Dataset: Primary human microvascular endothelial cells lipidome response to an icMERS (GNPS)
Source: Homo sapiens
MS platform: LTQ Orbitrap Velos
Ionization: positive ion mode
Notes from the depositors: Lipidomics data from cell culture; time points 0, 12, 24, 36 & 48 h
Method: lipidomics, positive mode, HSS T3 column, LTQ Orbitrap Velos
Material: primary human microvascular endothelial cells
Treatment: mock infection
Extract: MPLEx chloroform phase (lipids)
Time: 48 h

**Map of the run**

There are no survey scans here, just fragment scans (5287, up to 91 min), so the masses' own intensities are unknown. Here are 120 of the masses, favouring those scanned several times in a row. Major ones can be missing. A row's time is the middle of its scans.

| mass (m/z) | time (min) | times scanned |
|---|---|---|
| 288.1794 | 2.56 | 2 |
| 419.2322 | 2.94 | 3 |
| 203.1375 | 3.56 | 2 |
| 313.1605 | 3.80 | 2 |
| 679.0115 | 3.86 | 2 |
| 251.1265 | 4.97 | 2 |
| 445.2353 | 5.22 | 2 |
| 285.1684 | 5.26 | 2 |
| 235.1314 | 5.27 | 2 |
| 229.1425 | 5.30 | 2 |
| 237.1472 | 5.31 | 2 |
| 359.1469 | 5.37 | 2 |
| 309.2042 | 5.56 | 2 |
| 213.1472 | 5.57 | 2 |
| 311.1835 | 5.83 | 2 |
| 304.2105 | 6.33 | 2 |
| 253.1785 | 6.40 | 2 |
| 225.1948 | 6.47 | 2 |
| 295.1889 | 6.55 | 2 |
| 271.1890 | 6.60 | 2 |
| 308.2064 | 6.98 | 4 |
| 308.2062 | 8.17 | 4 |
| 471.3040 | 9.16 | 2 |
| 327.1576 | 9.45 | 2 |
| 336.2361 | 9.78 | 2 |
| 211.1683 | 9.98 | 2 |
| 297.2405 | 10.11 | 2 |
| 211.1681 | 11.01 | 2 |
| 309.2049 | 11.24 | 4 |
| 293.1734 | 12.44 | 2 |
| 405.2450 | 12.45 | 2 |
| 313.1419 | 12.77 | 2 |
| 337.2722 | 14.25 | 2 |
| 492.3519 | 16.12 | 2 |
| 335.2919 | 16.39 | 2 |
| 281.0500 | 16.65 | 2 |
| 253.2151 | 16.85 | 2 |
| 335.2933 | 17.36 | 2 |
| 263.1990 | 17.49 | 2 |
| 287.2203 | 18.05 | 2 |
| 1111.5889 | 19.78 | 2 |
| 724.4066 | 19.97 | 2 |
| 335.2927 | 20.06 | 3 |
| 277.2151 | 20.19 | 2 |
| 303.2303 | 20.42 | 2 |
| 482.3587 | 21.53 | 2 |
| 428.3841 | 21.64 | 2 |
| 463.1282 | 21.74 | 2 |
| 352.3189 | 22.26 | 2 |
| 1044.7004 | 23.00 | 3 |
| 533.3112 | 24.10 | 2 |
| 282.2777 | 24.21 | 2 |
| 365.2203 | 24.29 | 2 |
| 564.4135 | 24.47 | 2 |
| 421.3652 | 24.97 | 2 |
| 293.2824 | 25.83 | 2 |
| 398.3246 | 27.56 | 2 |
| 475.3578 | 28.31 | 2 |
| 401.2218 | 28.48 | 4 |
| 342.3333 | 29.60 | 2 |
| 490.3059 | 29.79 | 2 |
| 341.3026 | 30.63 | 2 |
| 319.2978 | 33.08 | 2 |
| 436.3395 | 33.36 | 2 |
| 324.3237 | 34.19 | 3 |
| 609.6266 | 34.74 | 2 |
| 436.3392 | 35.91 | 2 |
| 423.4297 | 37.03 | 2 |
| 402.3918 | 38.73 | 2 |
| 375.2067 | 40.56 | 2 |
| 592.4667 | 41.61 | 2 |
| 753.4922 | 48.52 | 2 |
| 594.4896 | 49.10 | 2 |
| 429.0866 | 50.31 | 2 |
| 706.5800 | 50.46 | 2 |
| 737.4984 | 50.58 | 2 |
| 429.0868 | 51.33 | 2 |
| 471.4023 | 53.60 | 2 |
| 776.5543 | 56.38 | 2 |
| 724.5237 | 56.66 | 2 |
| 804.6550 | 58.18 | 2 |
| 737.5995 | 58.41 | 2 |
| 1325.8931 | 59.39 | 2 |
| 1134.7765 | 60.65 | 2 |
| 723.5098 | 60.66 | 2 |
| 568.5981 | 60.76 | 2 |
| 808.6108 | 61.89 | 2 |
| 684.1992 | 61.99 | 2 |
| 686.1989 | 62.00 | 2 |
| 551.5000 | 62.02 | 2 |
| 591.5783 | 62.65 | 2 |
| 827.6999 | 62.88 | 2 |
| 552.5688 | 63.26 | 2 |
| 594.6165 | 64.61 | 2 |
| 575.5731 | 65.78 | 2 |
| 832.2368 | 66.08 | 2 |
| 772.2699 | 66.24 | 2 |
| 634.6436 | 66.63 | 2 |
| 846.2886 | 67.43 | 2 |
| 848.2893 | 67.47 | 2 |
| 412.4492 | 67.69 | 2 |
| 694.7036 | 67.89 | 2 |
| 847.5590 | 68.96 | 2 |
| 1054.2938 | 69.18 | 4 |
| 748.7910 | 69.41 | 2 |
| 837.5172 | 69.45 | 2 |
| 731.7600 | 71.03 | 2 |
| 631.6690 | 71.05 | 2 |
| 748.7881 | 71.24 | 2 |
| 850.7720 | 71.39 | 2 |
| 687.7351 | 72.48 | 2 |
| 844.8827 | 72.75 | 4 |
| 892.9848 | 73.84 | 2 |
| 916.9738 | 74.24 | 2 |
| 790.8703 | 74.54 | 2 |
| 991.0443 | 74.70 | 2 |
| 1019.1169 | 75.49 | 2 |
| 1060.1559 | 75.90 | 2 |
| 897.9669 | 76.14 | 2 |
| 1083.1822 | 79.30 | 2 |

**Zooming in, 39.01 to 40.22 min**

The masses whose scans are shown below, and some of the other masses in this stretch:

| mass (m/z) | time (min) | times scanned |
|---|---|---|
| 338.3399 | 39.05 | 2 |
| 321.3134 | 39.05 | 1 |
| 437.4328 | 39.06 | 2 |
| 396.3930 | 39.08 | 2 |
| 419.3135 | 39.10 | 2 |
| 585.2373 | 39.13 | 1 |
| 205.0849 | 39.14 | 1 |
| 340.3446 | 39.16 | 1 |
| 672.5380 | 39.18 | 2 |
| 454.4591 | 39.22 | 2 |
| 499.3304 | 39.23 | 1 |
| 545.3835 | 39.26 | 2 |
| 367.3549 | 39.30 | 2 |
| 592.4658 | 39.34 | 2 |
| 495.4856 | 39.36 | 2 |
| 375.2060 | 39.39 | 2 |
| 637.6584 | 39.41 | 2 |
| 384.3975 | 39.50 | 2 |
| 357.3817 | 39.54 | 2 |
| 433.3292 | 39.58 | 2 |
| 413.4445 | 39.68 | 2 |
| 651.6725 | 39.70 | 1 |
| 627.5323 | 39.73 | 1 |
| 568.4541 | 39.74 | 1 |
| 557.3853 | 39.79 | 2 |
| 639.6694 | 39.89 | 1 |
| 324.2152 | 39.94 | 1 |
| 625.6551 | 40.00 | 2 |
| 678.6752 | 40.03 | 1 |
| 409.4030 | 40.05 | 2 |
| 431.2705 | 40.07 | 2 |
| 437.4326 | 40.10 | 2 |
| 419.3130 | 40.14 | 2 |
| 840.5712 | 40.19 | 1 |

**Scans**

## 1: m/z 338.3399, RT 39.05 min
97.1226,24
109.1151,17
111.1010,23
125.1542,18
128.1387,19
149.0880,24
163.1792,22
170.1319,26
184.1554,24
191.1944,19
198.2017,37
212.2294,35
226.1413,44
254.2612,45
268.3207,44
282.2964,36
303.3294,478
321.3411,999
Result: Ion formula C22H44NO+; adduct and structure open. This scan alone may not settle the call.

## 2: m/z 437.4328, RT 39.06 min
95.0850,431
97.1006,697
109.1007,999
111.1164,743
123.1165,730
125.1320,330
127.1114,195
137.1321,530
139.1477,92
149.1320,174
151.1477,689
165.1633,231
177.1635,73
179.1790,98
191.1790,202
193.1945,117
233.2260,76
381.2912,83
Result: Ion C29H57O2+, likely [M+H]+ of C29H56O2; structure open.
Fragment ions: 233.2260 C17H29+; 193.1945 C14H25+; 191.1790 C14H23+; 179.1790 C13H23+; 177.1635 C13H21+; 165.1633 C12H21+; 151.1477 C11H19+; 149.1320 C11H17+; 139.1477 C10H19+; 137.1321 C10H17+; 127.1114 C8H15O+; 125.1320 C9H17+; 123.1165 C9H15+; 111.1164 C8H15+; 109.1007 C8H13+; 97.1006 C7H13+; 95.0850 C7H11+

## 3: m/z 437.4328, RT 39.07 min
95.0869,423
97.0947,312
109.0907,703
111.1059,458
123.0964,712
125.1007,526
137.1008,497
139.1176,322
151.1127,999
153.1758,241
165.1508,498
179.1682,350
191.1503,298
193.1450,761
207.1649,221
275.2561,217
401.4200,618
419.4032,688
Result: Ion formula C29H57O2+; adduct and structure open. This scan alone may not settle the call. Much of the strong signal is not assigned to this ion.

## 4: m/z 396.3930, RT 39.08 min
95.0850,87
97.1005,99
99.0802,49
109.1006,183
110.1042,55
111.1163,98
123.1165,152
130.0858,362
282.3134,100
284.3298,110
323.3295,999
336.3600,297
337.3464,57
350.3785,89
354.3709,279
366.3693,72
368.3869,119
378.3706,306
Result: Small ions: 130.0858 C6H12NO2+, 123.1165 C9H15+, 111.1163 C8H15+, 109.1006 C8H13+, 97.1005 C7H13+, 95.0850 C7H11+.

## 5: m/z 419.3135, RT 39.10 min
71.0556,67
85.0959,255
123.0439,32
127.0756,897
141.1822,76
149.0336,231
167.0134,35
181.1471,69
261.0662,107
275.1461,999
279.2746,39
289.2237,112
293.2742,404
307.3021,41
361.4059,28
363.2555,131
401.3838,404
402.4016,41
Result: Tentative composition C26H43O4+. Much of the strong signal is not assigned to this ion.

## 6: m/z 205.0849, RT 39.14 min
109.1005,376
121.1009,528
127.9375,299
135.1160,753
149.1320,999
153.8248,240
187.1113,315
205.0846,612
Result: Small ions: 121.1009 C9H13+, 109.1005 C8H13+.

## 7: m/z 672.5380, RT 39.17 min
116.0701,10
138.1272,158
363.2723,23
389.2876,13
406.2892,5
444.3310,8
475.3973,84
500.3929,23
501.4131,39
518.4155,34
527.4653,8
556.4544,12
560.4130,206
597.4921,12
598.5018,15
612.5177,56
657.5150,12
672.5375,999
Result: Tentative composition C38H74NO8+. This scan alone may not settle the call.
Fragment ions: 672.5375 C38H74NO8+ (precursor); 612.5177 C36H70NO6+ loss of C2H4O2; 598.5018 C35H68NO6+ loss of C3H6O2; 560.4130 C30H58NO8+ loss of C8H16; 556.4544 C32H62NO6+ loss of C6H12O2; 527.4653 C32H63O5+ loss of C6H11NO3; 501.4131 C29H57O6+ loss of C9H17NO2; 500.3929 C28H54NO6+ loss of C10H20O2; 475.3973 C27H55O6+ loss of C11H19NO2; 389.2876 C21H41O6+; 363.2723 C19H39O6+; 138.1272 C9H16N+; 116.0701 C5H10NO2+

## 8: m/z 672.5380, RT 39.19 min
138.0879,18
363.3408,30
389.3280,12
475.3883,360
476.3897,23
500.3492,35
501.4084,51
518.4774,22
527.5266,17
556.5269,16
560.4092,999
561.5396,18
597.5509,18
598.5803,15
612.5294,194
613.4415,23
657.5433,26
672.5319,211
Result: Tentative composition C38H74NO8+. This scan alone may not settle the call. Much of the strong signal is not assigned to this ion.

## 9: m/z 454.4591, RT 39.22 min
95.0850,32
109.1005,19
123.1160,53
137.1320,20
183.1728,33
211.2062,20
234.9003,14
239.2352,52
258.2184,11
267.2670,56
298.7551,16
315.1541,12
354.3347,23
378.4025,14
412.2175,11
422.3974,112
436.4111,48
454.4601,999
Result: Tentative composition C29H60NO2+. This scan alone may not settle the call.
Fragment ions: 454.4601 C29H60NO2+ (precursor); 354.3347 C22H44NO2+ loss of C7H16; 267.2670 C18H35O+ loss of C11H25NO; 239.2352 C16H31O+; 183.1728 C12H23O+; 137.1320 C10H17+; 123.1160 C9H15+; 109.1005 C8H13+; 95.0850 C7H11+

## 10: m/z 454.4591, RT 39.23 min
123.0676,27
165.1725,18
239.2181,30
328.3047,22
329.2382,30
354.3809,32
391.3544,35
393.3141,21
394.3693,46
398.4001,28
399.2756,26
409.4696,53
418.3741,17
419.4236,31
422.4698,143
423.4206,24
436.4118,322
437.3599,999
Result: Tentative composition C29H60NO2+. Much of the strong signal is not assigned to this ion.

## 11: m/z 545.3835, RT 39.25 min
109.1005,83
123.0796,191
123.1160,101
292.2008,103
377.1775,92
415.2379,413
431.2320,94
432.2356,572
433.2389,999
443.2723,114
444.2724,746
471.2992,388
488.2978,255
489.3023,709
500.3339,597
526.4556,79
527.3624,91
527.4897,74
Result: Small ions: 123.1160 C9H15+, 109.1005 C8H13+.

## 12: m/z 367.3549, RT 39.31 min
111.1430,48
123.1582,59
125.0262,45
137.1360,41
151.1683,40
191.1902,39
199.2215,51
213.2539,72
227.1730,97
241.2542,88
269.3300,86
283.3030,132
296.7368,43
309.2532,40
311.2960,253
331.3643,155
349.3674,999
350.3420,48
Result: Tentative composition C24H47O2+. Much of the strong signal is not assigned to this ion.

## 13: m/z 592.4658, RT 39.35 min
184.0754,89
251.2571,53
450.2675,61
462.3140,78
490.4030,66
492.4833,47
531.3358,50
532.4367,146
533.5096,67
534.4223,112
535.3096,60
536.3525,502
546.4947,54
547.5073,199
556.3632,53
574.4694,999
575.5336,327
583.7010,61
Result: Ion formula C32H67NO6P+; adduct and structure open. This scan alone may not settle the call.

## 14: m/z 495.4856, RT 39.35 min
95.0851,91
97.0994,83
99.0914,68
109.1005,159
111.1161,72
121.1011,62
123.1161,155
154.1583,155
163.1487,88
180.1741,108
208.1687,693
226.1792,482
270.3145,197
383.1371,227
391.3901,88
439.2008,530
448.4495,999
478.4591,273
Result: Ion formula C31H63N2O2+; adduct and structure open. This scan alone may not settle the call.
Fragment ions: 478.4591 C31H60NO2+ loss of NH3; 448.4495 C30H58NO+ loss of CH5NO; 391.3901 C27H51O+ loss of C4H12N2O; 270.3145 C18H40N+; 226.1792 C13H24NO2+; 208.1687 C13H22NO+; 180.1741 C12H22N+; 154.1583 C10H20N+; 123.1161 C9H15+; 121.1011 C9H13+; 111.1161 C8H15+; 109.1005 C8H13+; 99.0914 C5H11N2+; 95.0851 C7H11+

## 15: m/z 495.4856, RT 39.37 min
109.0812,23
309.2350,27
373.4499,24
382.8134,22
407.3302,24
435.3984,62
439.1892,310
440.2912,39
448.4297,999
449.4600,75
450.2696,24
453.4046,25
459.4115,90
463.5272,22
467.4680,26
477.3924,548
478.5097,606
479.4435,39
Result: Ion formula C31H63N2O2+; adduct and structure open. This scan alone may not settle the call.

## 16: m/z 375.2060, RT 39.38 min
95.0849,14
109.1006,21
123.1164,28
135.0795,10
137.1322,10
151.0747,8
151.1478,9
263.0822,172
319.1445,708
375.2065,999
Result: Candidate ion formulas, none certain: C22H32O3P+, score 0.22; C23H32ClO2+, score 0.11. Mass differences fit C4H8 to 319.1445.

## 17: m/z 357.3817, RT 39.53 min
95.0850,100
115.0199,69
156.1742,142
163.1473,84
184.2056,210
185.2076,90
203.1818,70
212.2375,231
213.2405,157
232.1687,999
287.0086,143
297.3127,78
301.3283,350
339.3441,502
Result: Small ions: 156.1742 C10H22N+, 95.0850 C7H11+.

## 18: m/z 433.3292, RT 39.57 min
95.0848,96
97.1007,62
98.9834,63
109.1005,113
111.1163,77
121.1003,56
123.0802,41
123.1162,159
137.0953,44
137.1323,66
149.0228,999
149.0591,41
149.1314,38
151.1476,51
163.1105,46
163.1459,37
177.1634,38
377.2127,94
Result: Ion C27H45O4+, likely [M+H]+ of C27H44O4; structure open. Likely class: Benzene and substituted derivatives.
Fragment ions: 163.1105 C11H15O+; 151.1476 C11H19+; 149.0591 C9H9O2+; 149.0228 C8H5O3+; 137.1323 C10H17+; 137.0953 C9H13O+; 123.1162 C9H15+; 123.0802 C8H11O+; 121.1003 C9H13+; 111.1163 C8H15+; 109.1005 C8H13+; 97.1007 C7H13+; 95.0848 C7H11+

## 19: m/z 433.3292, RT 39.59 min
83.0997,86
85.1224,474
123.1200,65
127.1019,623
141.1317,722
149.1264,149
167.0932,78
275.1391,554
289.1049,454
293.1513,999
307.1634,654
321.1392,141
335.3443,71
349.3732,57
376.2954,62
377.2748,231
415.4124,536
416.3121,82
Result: Tentative composition C27H45O4+. This scan alone may not settle the call. Much of the strong signal is not assigned to this ion.

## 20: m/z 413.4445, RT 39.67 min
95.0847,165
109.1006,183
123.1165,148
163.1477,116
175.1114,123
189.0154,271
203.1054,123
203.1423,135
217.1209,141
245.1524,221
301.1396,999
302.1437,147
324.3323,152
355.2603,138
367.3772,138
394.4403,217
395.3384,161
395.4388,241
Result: Small ions: 163.1477 C12H19+, 123.1165 C9H15+, 109.1006 C8H13+, 95.0847 C7H11+.

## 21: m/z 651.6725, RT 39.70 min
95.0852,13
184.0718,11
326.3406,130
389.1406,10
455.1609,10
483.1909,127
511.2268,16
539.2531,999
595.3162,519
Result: Ion formula C42H87N2O2+; adduct and structure open. This scan alone may not settle the call. Much of the strong signal is not assigned to this ion.

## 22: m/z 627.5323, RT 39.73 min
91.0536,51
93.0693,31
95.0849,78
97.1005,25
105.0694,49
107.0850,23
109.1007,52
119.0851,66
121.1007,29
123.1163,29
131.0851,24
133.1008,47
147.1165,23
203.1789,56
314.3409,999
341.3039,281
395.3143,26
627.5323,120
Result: Tentative composition C41H71O4+. Much of the strong signal is not assigned to this ion.

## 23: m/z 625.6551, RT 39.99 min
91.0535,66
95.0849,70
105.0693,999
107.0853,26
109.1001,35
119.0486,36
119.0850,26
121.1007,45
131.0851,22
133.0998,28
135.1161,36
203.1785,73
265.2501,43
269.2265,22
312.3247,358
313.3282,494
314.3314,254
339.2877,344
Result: Small ions: 105.0693 C8H9+, 95.0849 C7H11+, 91.0535 C7H7+.

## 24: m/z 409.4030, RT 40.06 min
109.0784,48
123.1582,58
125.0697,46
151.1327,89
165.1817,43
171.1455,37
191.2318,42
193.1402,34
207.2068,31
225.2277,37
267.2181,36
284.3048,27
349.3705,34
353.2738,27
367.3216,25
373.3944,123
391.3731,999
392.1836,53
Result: Ion formula C27H53O2+; adduct and structure open. This scan alone may not settle the call. Much of the strong signal is not assigned to this ion.

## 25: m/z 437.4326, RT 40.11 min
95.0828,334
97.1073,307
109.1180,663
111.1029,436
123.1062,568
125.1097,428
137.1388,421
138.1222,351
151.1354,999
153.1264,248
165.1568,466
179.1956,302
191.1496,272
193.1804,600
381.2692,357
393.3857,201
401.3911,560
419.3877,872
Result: Ion formula C29H57O2+; adduct and structure open. This scan alone may not settle the call. Much of the strong signal is not assigned to this ion.

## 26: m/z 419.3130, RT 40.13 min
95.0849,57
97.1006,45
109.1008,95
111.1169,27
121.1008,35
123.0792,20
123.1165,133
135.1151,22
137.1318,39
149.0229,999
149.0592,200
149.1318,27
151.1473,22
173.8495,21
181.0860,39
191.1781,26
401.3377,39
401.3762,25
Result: Ion C26H43O4+, likely [M+H]+ of C26H42O4; structure open. This scan alone may not settle the call.
Fragment ions: 149.0592 C9H9O2+; 149.0229 C8H5O3+; 123.1165 C9H15+; 109.1008 C8H13+; 97.1006 C7H13+; 95.0849 C7H11+
Candidates for C26H42O4 [M+H]+, with the chance of each: 8% 2-(16-methylheptadecoxycarbonyl)benzoic acid, CC(C)CCCCCCCCCCCCCCCOC(=O)c1ccccc1C(=O)O; 7% 2-octadecoxycarbonylbenzoic acid, CCCCCCCCCCCCCCCCCCOC(=O)c1ccccc1C(=O)O; 4% Diisononyl phthalate, CC(C)CCCCCCOC(=O)c1ccccc1C(=O)OCCCCCCC(C)C; 4% 2-octadecan-2-yloxycarbonylbenzoic acid, CCCCCCCCCCCCCCCCC(C)OC(=O)c1ccccc1C(=O)O; 77% not listed

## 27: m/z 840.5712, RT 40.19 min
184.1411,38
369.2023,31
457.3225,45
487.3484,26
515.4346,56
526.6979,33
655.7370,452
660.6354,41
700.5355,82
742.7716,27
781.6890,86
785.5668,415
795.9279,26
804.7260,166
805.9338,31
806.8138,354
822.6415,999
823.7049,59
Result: Tentative composition C46H83NO10P+. Much of the strong signal is not assigned to this ion.

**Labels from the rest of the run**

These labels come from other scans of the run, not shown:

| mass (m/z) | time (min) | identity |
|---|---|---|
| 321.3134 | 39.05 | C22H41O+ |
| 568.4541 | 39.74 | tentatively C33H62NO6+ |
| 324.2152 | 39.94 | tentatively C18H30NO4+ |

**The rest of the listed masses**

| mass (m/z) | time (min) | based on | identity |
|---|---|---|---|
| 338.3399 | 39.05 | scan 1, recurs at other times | probably C22H44NO+ (perhaps background, or a peak's tail) |
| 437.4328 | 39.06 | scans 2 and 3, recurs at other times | probably C29H56O2 [M+H]+ (perhaps background, or a peak's tail) |
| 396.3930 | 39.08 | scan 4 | unassigned |
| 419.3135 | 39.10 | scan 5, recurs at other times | tentatively C26H43O4+ (the spectrum may be mixed) (perhaps background, or a peak's tail) |
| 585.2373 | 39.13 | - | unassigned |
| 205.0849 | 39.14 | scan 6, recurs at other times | unassigned (perhaps background, or a peak's tail) |
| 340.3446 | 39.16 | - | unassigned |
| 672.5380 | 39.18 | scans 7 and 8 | tentatively C38H74NO8+ |
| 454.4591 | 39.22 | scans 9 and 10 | tentatively C29H60NO2+ |
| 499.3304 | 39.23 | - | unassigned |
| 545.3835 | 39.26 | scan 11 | unassigned |
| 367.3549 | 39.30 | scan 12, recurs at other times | tentatively C24H47O2+ (the spectrum may be mixed) (perhaps background, or a peak's tail) |
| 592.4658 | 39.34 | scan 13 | probably C32H67NO6P+ |
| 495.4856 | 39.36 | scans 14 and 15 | probably C31H63N2O2+ |
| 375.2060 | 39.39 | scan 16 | unassigned |
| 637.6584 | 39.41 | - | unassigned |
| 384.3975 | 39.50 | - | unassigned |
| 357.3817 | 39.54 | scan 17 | unassigned |
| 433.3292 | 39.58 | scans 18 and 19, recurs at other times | probably C27H44O4 [M+H]+ (perhaps background, or a peak's tail) |
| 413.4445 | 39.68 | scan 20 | unassigned |
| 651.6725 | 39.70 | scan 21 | probably C42H87N2O2+ (the spectrum may be mixed) |
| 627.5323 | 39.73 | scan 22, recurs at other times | tentatively C41H71O4+ (the spectrum may be mixed) (perhaps background, or a peak's tail) |
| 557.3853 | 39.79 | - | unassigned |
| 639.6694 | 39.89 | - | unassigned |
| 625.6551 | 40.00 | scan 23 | unassigned |
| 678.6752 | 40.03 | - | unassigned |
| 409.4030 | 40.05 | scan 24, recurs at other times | probably C27H53O2+ (the spectrum may be mixed) (perhaps background, or a peak's tail) |
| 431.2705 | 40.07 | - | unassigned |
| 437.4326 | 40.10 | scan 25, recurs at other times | probably C29H57O2+ (the spectrum may be mixed) (perhaps background, or a peak's tail) |
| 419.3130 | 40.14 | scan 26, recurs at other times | probably C26H42O4 [M+H]+ (perhaps background, or a peak's tail) |
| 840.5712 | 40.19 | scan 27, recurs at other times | tentatively C46H83NO10P+ (the spectrum may be mixed) (perhaps background, or a peak's tail) |